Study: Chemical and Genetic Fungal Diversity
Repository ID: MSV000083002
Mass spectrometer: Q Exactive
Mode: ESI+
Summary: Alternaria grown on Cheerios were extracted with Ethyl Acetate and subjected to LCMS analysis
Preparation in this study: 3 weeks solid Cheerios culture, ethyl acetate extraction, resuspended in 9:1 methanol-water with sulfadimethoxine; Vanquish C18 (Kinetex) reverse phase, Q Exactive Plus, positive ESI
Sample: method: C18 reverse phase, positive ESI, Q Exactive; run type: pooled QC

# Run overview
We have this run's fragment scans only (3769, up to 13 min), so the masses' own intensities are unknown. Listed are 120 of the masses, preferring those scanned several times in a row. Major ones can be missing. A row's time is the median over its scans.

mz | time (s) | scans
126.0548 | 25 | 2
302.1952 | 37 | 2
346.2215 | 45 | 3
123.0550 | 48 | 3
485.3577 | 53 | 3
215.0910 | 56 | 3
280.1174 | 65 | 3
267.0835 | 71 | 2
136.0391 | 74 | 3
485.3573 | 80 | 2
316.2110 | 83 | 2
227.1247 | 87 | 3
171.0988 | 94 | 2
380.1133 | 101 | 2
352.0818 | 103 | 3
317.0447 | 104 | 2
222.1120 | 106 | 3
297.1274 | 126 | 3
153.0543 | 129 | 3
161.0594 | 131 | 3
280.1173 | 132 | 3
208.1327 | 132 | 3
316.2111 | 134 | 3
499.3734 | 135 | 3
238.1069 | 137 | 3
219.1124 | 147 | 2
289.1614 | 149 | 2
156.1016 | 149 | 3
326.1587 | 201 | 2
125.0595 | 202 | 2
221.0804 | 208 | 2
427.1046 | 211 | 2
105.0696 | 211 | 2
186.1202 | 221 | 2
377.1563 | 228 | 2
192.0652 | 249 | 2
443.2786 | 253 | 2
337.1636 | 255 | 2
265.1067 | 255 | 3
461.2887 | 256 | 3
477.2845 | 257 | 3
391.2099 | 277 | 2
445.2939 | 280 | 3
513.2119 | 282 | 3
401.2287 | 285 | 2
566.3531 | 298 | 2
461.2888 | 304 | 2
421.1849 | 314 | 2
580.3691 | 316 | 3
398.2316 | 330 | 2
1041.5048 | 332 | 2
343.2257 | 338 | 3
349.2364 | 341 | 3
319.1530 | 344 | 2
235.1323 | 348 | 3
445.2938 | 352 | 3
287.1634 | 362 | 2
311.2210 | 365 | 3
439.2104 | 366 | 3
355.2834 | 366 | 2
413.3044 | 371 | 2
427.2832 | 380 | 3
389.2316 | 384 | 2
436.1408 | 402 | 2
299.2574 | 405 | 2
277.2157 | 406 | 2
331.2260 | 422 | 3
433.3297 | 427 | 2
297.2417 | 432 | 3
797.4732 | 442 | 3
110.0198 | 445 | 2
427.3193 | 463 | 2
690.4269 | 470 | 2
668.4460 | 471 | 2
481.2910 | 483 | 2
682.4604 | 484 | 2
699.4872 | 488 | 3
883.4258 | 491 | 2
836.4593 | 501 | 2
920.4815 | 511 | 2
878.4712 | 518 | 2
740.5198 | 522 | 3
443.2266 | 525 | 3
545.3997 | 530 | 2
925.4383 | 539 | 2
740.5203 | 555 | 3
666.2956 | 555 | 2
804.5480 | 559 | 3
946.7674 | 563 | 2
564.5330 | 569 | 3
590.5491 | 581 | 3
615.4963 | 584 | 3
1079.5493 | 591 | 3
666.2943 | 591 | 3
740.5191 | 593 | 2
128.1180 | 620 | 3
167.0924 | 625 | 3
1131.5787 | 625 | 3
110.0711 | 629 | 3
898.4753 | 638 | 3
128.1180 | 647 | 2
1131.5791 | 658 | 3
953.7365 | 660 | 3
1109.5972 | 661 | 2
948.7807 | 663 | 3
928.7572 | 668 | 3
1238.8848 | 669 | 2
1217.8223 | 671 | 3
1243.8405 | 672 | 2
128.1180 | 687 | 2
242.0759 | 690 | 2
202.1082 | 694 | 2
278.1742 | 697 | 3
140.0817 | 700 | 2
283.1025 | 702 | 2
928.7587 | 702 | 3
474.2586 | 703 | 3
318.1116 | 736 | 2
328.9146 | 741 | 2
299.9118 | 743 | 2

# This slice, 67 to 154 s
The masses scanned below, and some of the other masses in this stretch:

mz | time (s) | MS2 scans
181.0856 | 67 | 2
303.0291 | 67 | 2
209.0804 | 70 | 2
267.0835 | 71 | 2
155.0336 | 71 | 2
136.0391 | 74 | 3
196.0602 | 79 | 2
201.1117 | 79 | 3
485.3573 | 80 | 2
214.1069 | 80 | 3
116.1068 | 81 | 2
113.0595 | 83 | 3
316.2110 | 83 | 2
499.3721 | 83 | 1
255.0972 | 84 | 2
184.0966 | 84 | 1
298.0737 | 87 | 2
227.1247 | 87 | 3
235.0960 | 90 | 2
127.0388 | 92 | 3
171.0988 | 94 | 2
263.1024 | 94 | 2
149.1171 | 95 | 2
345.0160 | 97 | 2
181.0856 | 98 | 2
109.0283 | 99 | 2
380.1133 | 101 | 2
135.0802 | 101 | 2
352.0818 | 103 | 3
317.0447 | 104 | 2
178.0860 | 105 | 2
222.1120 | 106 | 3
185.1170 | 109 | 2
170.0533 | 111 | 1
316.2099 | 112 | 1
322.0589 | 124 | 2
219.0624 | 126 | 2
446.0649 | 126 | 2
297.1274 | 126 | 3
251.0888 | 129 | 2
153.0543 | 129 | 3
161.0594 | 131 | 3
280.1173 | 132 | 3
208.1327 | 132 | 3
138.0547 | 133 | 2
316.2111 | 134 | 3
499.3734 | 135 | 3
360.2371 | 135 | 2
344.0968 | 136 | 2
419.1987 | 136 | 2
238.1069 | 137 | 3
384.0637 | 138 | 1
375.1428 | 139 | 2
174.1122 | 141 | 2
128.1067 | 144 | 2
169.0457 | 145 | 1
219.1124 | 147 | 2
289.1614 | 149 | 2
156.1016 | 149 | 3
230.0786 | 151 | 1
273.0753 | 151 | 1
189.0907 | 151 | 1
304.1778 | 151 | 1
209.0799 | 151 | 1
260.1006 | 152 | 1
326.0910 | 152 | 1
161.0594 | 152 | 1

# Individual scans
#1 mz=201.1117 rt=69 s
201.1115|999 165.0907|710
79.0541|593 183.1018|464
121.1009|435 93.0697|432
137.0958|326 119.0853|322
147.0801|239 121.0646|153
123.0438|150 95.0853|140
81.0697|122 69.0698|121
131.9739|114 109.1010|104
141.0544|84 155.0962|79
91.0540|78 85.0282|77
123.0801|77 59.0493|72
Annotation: Ion formula C10H17O4+; adduct and structure open. (p = 1.00).
Peak formulas, by exact mass:
59.0493: C3H7O+ loss of C7H10O3
69.0698: C5H9+ loss of C5H8O4
79.0541: C6H7+ loss of C4H10O4
81.0697: C6H9+ loss of C4H8O4
85.0282: C4H5O2+ loss of C6H12O2
91.0540: C7H7+
93.0697: C7H9+ loss of C3H8O4
95.0853: C7H11+ loss of C3H6O4
109.1010: C8H13+ loss of C2H4O4
119.0853: C9H11+
121.0646: C8H9O+
121.1009: C9H13+ loss of CH4O4
123.0438: C7H7O2+
123.0801: C8H11O+ loss of C2H6O3
137.0958: C9H13O+ loss of CH2O2 + H2O
141.0544: C7H9O3+ loss of C3H8O
147.0801: C10H11O+ loss of 3 H2O
165.0907: C10H13O2+ loss of 2 H2O
183.1018: C10H15O3+ loss of H2O
201.1115: C10H17O4+ (precursor)

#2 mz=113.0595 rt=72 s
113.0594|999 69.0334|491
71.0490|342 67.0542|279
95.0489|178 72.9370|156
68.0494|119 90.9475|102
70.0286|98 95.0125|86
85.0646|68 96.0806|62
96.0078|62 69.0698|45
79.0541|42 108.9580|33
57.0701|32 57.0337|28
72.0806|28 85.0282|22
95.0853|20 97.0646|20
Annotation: Ion formula C6H9O2+; adduct and structure open. (p = 1.00).
Peak formulas, by exact mass:
57.0337: C3H5O+ loss of C3H4O
57.0701: C4H9+ loss of C2O2
67.0542: C5H7+ loss of CH2O2
69.0334: C4H5O+ loss of C2H4O
69.0698: C5H9+ loss of CO2
71.0490: C4H7O+ loss of C2H2O
85.0282: C4H5O2+ loss of C2H4
85.0646: C5H9O+ loss of CO
95.0489: C6H7O+ loss of H2O
113.0594: C6H9O2+ (precursor)
Ranked candidates for C6H10O3 [M+H-H2O]+:
(Hydroxyethyl)methacrylate, C=C(C)C(=O)OCCO, p=14%
something else, p=86%

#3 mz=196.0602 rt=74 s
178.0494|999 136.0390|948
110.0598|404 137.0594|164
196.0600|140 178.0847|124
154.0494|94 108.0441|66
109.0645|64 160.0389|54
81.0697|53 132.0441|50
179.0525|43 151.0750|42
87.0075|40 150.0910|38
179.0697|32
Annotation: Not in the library, but it fragments like DIBOA (O=C1C(O)Oc2ccccc2N1O) offset by +14.0157 = +CH2. 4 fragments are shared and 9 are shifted. So [M+H]+ of C9H9NO4. The formula is firmer than the structure.
Peak formulas, by exact mass:
108.0441: C6H6NO+ loss of C3H4O3
109.0645: C7H9O+ loss of C2HNO3
132.0441: C8H6NO+ loss of CH2O2 + H2O
136.0390: C7H6NO2+ loss of C2H4O2
137.0594: C8H9O2+ loss of CHNO2
154.0494: C7H8NO3+ loss of C2H2O
178.0494: C9H8NO3+ loss of H2O
196.0600: C9H10NO4+ (precursor)

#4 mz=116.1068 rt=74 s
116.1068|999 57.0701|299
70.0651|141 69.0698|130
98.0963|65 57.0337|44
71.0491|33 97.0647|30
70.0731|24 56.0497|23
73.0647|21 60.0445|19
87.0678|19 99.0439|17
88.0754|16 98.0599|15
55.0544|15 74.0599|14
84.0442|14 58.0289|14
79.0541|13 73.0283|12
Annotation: Ion formula C6H14NO+; adduct and structure open. (p = 1.00).
Peak formulas, by exact mass:
55.0544: C4H7+ loss of C2H7NO
56.0497: C3H6N+ loss of C3H8O
57.0337: C3H5O+ loss of C3H9N
57.0701: C4H9+ loss of C2H5NO
58.0289: C2H4NO+ loss of C4H10
60.0445: C2H6NO+ loss of C4H8
69.0698: C5H9+ loss of CH5NO
70.0651: C4H8N+ loss of C2H6O
71.0491: C4H7O+ loss of C2H7N
73.0647: C4H9O+ loss of C2H5N
74.0599: C3H8NO+ loss of C3H6
88.0754: C4H10NO+ loss of C2H4
98.0963: C6H12N+ loss of H2O
116.1068: C6H14NO+ (precursor)

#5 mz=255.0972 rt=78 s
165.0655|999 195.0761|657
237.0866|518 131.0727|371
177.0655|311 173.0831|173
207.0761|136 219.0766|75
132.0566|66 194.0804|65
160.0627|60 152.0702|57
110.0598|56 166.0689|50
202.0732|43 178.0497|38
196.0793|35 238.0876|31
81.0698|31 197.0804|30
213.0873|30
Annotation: Ion formula C11H15N2O5+; adduct and structure open. (p = 1.00).
Peak formulas, by exact mass:
110.0598: C6H8NO+ loss of C5H7NO4
131.0727: C9H9N+•
152.0702: C8H10NO2+ loss of C3H5NO3
165.0655: C8H9N2O2+ loss of C3H6O3
177.0655: C9H9N2O2+ loss of C2H6O3
194.0804: C10H12NO3+ loss of CH3NO2
195.0761: C9H11N2O3+ loss of C2H4O2
207.0761: C10H11N2O3+ loss of CH4O2
219.0766: C11H11N2O3+ loss of 2 H2O
237.0866: C11H13N2O4+ loss of H2O

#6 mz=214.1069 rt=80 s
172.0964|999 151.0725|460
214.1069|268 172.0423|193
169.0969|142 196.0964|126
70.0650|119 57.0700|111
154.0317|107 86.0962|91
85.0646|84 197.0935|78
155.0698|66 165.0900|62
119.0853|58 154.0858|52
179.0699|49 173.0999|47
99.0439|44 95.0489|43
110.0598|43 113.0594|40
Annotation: Ion formula C10H16NO4+; adduct and structure open. (p = 0.99).
Peak formulas, by exact mass:
57.0700: C4H9+ loss of C6H7NO4
70.0650: C4H8N+ loss of C6H8O4
85.0646: C5H9O+ loss of C5H7NO3
86.0962: C5H12N+ loss of C5H4O4
95.0489: C6H7O+ loss of C4H9NO3
99.0439: C5H7O2+ loss of C5H9NO2
110.0598: C6H8NO+ loss of C4H8O3
113.0594: C6H9O2+ loss of C4H7NO2
119.0853: C9H11+ loss of CH5NO4
154.0858: C8H12NO2+ loss of C2H4O2
155.0698: C8H11O3+ loss of C2H5NO
172.0964: C8H14NO3+ loss of C2H2O
179.0699: C10H11O3+ loss of H2O + NH3
196.0964: C10H14NO3+ loss of H2O
214.1069: C10H16NO4+ (precursor)

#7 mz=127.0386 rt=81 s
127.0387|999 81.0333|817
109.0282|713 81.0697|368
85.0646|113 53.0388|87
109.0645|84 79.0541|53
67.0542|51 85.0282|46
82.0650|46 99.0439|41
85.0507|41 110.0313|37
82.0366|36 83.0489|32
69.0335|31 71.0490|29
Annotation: Ion formula C6H7O3+; adduct and structure open. (p = 1.00).
Peak formulas, by exact mass:
53.0388: C4H5+ loss of C2H2O3
81.0333: C5H5O+ loss of CH2O2
85.0282: C4H5O2+ loss of C2H2O
99.0439: C5H7O2+ loss of CO
109.0282: C6H5O2+ loss of H2O
127.0387: C6H7O3+ (precursor)

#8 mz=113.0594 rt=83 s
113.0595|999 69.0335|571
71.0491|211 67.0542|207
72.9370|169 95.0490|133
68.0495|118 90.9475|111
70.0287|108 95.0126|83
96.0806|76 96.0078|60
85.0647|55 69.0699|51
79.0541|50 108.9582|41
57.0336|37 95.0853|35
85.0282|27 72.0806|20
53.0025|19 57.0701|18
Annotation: Ion formula C6H9O2+; adduct and structure open. Possibly formed in the source. (p = 1.00).
Peak formulas, by exact mass:
57.0336: C3H5O+ loss of C3H4O
67.0542: C5H7+ loss of CH2O2
69.0335: C4H5O+ loss of C2H4O
69.0699: C5H9+ loss of CO2
71.0491: C4H7O+ loss of C2H2O
85.0282: C4H5O2+ loss of C2H4
85.0647: C5H9O+ loss of CO
95.0490: C6H7O+ loss of H2O
113.0595: C6H9O2+ (precursor)

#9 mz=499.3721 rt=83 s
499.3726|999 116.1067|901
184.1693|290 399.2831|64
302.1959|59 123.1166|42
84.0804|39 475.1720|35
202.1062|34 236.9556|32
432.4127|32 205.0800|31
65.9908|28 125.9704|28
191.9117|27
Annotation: Likely formula C27H50N2O6 ([M+H]+, ion C27H51N2O6+). (p = 0.92).
Peak formulas, by exact mass:
84.0804: C5H10N+
116.1067: C6H14NO+
123.1166: C9H15+
184.1693: C11H22NO+
302.1959: C15H28NO5+ loss of C12H23NO
399.2831: C21H39N2O5+ loss of C6H12O
499.3726: C27H51N2O6+ (precursor)

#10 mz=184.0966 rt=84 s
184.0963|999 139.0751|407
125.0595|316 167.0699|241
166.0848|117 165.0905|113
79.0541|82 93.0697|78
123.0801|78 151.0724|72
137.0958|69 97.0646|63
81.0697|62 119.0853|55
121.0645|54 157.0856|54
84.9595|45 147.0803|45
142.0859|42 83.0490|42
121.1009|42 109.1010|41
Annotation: Likely formula C9H13NO3 ([M+H]+, ion C9H14NO3+). (p = 0.91).
Peak formulas, by exact mass:
79.0541: C6H7+ loss of C3H7NO3
81.0697: C6H9+ loss of C3H5NO3
83.0490: C5H7O+ loss of C4H7NO2
93.0697: C7H9+ loss of C2H5NO3
97.0646: C6H9O+ loss of C3H5NO2
109.1010: C8H13+ loss of CHNO3
121.0645: C8H9O+ loss of CH5NO2
123.0801: C8H11O+ loss of CH3NO2
125.0595: C7H9O2+ loss of C2H5NO
139.0751: C8H11O2+ loss of CH3NO
142.0859: C7H12NO2+ loss of C2H2O
157.0856: C8H13O3+ loss of HCN
167.0699: C9H11O3+ loss of NH3
184.0963: C9H14NO3+ (precursor)
Ranked candidates for C9H13NO3 [M+H]+:
3-Aipta, CC(=O)C1=C(O)C(C(C)C)NC1=O, p=20%
something else, p=80%

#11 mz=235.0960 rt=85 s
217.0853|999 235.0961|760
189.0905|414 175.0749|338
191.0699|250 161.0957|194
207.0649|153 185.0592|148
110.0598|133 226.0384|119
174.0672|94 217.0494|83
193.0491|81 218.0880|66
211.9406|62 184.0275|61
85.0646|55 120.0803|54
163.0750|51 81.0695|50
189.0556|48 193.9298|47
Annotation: Likely formula C13H14O4 ([M+H]+, ion C13H15O4+). (p = 0.80).
Peak formulas, by exact mass:
81.0695: C6H9+ loss of C7H6O4
85.0646: C5H9O+ loss of C8H6O3
161.0957: C11H13O+ loss of C2H2O3
163.0750: C10H11O2+ loss of C3H4O2
175.0749: C11H11O2+ loss of C2H4O2
185.0592: C12H9O2+
189.0905: C12H13O2+ loss of CH2O2
191.0699: C11H11O3+ loss of C2H4O
193.0491: C10H9O4+ loss of C3H6
207.0649: C11H11O4+ loss of C2H4
217.0853: C13H13O3+ loss of H2O
235.0961: C13H15O4+ (precursor)

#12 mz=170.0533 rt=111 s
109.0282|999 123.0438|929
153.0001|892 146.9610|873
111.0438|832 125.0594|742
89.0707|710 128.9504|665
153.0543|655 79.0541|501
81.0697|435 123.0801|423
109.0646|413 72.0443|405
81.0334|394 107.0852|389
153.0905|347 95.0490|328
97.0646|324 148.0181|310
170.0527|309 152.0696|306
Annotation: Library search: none. Formula: undetermined. Fragments with one fitting formula: 89.0707 C3H9N2O+, 72.0443 C3H6NO+.

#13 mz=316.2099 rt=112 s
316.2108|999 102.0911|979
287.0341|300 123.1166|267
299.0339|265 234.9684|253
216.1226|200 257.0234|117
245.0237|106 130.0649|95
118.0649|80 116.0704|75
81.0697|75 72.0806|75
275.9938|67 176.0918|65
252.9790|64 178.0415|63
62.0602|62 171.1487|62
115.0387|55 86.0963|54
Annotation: [M+H]+ of C16H29NO5; a weak lead is COC(=O)CCC(=O)OCCN1C(C)(C)CC(O)CC1(C)C or something close to it. (p = 0.50).
Peak formulas, by exact mass:
62.0602: C2H8NO+
72.0806: C4H10N+
81.0697: C6H9+
86.0963: C5H12N+
102.0911: C5H12NO+
115.0387: C5H7O3+
116.0704: C5H10NO2+
118.0649: C8H8N+
123.1166: C9H15+ loss of C7H15NO5
130.0649: C9H8N+
176.0918: C7H14NO4+ loss of C9H16O
216.1226: C10H18NO4+ loss of C6H12O
316.2108: C16H30NO5+ (precursor)
Ranked candidates for C16H29NO5 [M+H]+:
COC(=O)CCC(=O)OCCN1C(C)(C)CC(O)CC1(C)C, p=12%
C=C(CC(=O)OC)OOCCN1C(C)(C)CC(O)CC1(C)C, p=3%
something else, p=85%

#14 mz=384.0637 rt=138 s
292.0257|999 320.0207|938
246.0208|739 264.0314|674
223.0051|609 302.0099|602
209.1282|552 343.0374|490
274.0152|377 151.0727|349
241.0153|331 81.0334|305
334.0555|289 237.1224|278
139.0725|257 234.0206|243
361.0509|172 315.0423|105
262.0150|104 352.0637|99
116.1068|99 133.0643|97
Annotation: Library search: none. Formula: undetermined. Fragments with one fitting formula: 116.1068 C6H14NO+, 81.0334 C5H5O+.

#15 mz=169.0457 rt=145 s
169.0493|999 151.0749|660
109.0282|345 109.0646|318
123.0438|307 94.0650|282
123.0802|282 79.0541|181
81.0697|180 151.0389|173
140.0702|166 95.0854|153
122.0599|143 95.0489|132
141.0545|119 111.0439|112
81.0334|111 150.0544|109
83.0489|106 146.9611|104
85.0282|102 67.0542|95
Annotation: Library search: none. Formula: undetermined. Fragments with one fitting formula: 85.0282 C4H5O2+, 83.0489 C5H7O+, 67.0542 C5H7+.

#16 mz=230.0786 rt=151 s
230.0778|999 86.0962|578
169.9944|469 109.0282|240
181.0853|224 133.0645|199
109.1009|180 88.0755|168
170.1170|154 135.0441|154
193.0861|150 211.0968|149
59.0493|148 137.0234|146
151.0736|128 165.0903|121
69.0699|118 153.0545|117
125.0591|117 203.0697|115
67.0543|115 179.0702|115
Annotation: Likely formula C11H13NO3 ([M+Na]+, ion C11H13NNaO3+). This scan alone may not settle the call. (p = 0.75).
Peak formulas, by exact mass:
59.0493: C3H7O+ loss of C8H6NNaO2
67.0543: C5H7+ loss of C6H6NNaO3
69.0699: C5H9+ loss of C6H4NNaO3
88.0755: C4H10NO+ loss of C7H3NaO2
109.0282: C6H5O2+ loss of C5H8NNaO
109.1009: C8H13+ loss of C3NNaO3
125.0591: C7H9O2+ loss of C4H4NNaO
133.0645: C9H9O+ loss of C2H4NNaO2
135.0441: C8H7O2+ loss of C3H6NNaO
137.0234: C7H5O3+ loss of C4H8NNa
153.0545: C8H9O3+ loss of C3H4NNa
165.0903: C10H13O2+ loss of CNNaO
179.0702: C10H11O3+ loss of CH2NNa
181.0853: C10H13O3+ loss of CNNa
193.0861: C11H13O3+ loss of NNa
230.0778: C11H13NNaO3+ (precursor)

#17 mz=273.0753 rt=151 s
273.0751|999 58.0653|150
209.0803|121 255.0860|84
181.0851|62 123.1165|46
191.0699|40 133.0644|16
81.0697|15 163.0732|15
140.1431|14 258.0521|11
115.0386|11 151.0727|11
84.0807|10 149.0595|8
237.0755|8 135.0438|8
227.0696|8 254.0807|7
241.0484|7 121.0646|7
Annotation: Likely formula C15H12O5 ([M+H]+, ion C15H13O5+).

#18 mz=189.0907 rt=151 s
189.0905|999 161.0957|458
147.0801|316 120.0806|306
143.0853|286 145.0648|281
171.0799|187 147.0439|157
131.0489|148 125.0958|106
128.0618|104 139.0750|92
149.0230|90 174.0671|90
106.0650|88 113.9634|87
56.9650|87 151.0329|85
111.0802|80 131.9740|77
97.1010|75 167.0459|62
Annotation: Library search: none. Formula: undetermined. Neutral losses: H2O to 171.0799, CO to 161.0957, C2H2O to 147.0801, CH2O2 to 143.0853. Fragments with one fitting formula: 143.0853 C11H11+, 125.0958 C8H13O+, 120.0806 C8H10N+, 111.0802 C7H11O+. Often a marker: 120.0806 (phenylalanine immonium); isomers are possible.

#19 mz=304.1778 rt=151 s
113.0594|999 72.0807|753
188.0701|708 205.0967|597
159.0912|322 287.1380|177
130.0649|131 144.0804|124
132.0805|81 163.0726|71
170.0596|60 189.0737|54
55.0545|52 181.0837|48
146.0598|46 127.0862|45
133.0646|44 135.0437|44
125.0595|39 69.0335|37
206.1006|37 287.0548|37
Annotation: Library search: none. Formula: undetermined. Fragments with one fitting formula: 159.0912 C10H11N2+, 144.0804 C10H10N+, 132.0805 C9H10N+, 130.0649 C9H8N+, 113.0594 C6H9O2+, 72.0807 C4H10N+, 55.0545 C4H7+. Often a marker: 159.0912 (tryptophan immonium); isomers are possible.

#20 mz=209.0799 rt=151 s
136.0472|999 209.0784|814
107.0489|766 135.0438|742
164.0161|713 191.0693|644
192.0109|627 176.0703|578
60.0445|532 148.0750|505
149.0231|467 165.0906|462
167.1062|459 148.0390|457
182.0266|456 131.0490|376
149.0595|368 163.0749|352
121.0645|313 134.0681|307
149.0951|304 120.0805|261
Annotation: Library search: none. Formula: undetermined. Neutral losses: H2O to 191.0693, CO2 to 165.0906, CH2O2 to 163.0749, C2H4O2 to 149.0595. Fragments with one fitting formula: 121.0645 C8H9O+, 107.0489 C7H7O+, 60.0445 C2H6NO+.

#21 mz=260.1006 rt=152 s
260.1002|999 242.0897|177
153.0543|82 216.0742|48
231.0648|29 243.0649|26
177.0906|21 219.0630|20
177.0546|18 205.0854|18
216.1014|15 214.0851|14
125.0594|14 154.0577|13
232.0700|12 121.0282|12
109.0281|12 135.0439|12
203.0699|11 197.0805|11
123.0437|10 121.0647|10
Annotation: Best ion formula, uncertain: C11H15N3NaO3+. This ion alone may not settle the call. (p = 0.72).
Peak formulas, by exact mass:
109.0281: C6H5O2+ loss of C5H10N3NaO
121.0282: C7H5O2+ loss of C4H10N3NaO
121.0647: C8H9O+ loss of C3H6N3NaO2
123.0437: C7H7O2+ loss of C4H8N3NaO
125.0594: C7H9O2+ loss of C4H6N3NaO
135.0439: C8H7O2+ loss of C3H8N3NaO
153.0543: C8H9O3+ loss of C3H6N3Na
177.0546: C10H9O3+ loss of CH6N3Na
216.0742: C9H11N3NaO2+ loss of C2H4O
242.0897: C11H13N3NaO2+ loss of H2O
260.1002: C11H15N3NaO3+ (precursor)

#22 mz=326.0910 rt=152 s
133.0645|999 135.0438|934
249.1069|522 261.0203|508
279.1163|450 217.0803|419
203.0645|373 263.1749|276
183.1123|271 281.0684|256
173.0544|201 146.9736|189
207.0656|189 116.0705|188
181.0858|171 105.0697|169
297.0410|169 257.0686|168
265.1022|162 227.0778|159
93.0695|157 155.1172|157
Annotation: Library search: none. Formula: undetermined. Fragments with one fitting formula: 116.0705 C5H10NO2+, 105.0697 C8H9+, 93.0695 C7H9+.

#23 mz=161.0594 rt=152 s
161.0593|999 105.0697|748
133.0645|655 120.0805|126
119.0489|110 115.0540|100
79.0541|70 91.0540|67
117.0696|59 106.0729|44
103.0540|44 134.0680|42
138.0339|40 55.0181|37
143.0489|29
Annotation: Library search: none. Formula candidates: C10H9O2+, score 0.95. If C10H9O2+: fragment formulas: 133.0645 C9H9O+, 119.0489 C8H7O+, 117.0696 C9H9+, 115.0540 C9H7+, 105.0697 C8H9+, 103.0540 C8H7+, 91.0540 C7H7+, 79.0541 C6H7+, 55.0181 C3H3O+. Neutral losses: CO to 133.0645, C2H2O to 119.0489, CH2O2 to 115.0540.

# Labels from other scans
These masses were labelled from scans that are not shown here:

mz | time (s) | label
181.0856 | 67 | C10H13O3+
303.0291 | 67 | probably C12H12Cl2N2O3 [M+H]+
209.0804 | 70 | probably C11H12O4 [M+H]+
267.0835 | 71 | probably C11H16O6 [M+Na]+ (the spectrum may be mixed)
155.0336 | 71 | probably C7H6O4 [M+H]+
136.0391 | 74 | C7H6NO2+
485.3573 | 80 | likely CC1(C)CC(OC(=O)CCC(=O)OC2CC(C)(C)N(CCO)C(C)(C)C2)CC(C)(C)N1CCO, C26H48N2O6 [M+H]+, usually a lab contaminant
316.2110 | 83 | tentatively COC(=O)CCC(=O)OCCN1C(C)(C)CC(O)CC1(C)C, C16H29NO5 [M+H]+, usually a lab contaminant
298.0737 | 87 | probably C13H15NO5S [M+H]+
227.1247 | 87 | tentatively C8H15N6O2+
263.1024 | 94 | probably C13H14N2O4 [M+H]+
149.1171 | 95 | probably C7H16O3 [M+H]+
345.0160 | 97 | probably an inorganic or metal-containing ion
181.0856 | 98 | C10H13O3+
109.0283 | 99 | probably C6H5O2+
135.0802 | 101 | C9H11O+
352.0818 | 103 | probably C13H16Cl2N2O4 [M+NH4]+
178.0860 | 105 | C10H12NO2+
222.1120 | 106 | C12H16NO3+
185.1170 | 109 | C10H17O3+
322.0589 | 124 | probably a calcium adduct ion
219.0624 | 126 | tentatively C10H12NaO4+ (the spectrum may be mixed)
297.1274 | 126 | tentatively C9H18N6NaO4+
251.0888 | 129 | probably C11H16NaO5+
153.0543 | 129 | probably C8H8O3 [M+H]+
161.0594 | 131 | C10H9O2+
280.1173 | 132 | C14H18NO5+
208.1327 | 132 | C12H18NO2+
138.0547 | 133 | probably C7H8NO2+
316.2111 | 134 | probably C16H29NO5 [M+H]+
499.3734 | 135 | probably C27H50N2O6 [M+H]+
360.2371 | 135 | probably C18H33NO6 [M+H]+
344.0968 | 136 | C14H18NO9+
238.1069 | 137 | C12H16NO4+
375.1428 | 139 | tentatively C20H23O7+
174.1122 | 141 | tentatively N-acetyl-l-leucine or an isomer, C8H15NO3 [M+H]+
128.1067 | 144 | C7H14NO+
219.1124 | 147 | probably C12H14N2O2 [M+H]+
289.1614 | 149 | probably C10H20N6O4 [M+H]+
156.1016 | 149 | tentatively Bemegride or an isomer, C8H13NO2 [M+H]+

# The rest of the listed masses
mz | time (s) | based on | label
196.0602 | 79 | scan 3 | probably C9H9NO4 [M+H]+
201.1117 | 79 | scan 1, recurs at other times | C10H17O4+ (perhaps background, or a peak's tail)
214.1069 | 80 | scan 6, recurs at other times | C10H16NO4+ (perhaps background, or a peak's tail)
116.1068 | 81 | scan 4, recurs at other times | C6H14NO+ (perhaps background, or a peak's tail)
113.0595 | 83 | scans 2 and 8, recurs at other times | C6H9O2+ (perhaps background, or a peak's tail)
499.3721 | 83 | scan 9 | probably C27H50N2O6 [M+H]+
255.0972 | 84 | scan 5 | C11H15N2O5+
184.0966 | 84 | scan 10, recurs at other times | probably C9H13NO3 [M+H]+ (perhaps background, or a peak's tail)
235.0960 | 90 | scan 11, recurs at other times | probably C13H14O4 [M+H]+ (perhaps background, or a peak's tail)
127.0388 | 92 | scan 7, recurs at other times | C6H7O3+ (perhaps background, or a peak's tail)
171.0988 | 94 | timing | probably [M+Na]+ of the molecule that gives 149.1171 (C7H16O3)
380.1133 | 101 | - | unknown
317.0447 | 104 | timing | probably [M+H-H2O]+ of the molecule that gives 352.0818 (C13H16Cl2N2O4)
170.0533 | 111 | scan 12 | unknown
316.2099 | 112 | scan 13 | tentatively COC(=O)CCC(=O)OCCN1C(C)(C)CC(O)CC1(C)C or an isomer, C16H29NO5 [M+H]+, usually a lab contaminant
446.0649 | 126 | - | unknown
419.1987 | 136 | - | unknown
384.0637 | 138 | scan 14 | unknown
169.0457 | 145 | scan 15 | unknown
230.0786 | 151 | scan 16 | probably C11H13NO3 [M+Na]+
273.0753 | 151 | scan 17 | probably C15H12O5 [M+H]+
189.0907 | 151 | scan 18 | unknown
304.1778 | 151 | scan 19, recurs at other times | unknown (perhaps background, or a peak's tail)
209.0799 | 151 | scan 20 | unknown
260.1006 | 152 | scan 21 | tentatively C11H15N3NaO3+
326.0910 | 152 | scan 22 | unknown
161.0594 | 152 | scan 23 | unknown

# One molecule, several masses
- At 95 s, 2 masses probably come from one molecule, C7H16O3: 149.1171 [M+H]+ and 171.0988 [M+Na]+.
- At 103 s, 2 masses probably come from one molecule, C13H16Cl2N2O4: 352.0818 [M+NH4]+ and 317.0447 [M+H-H2O]+.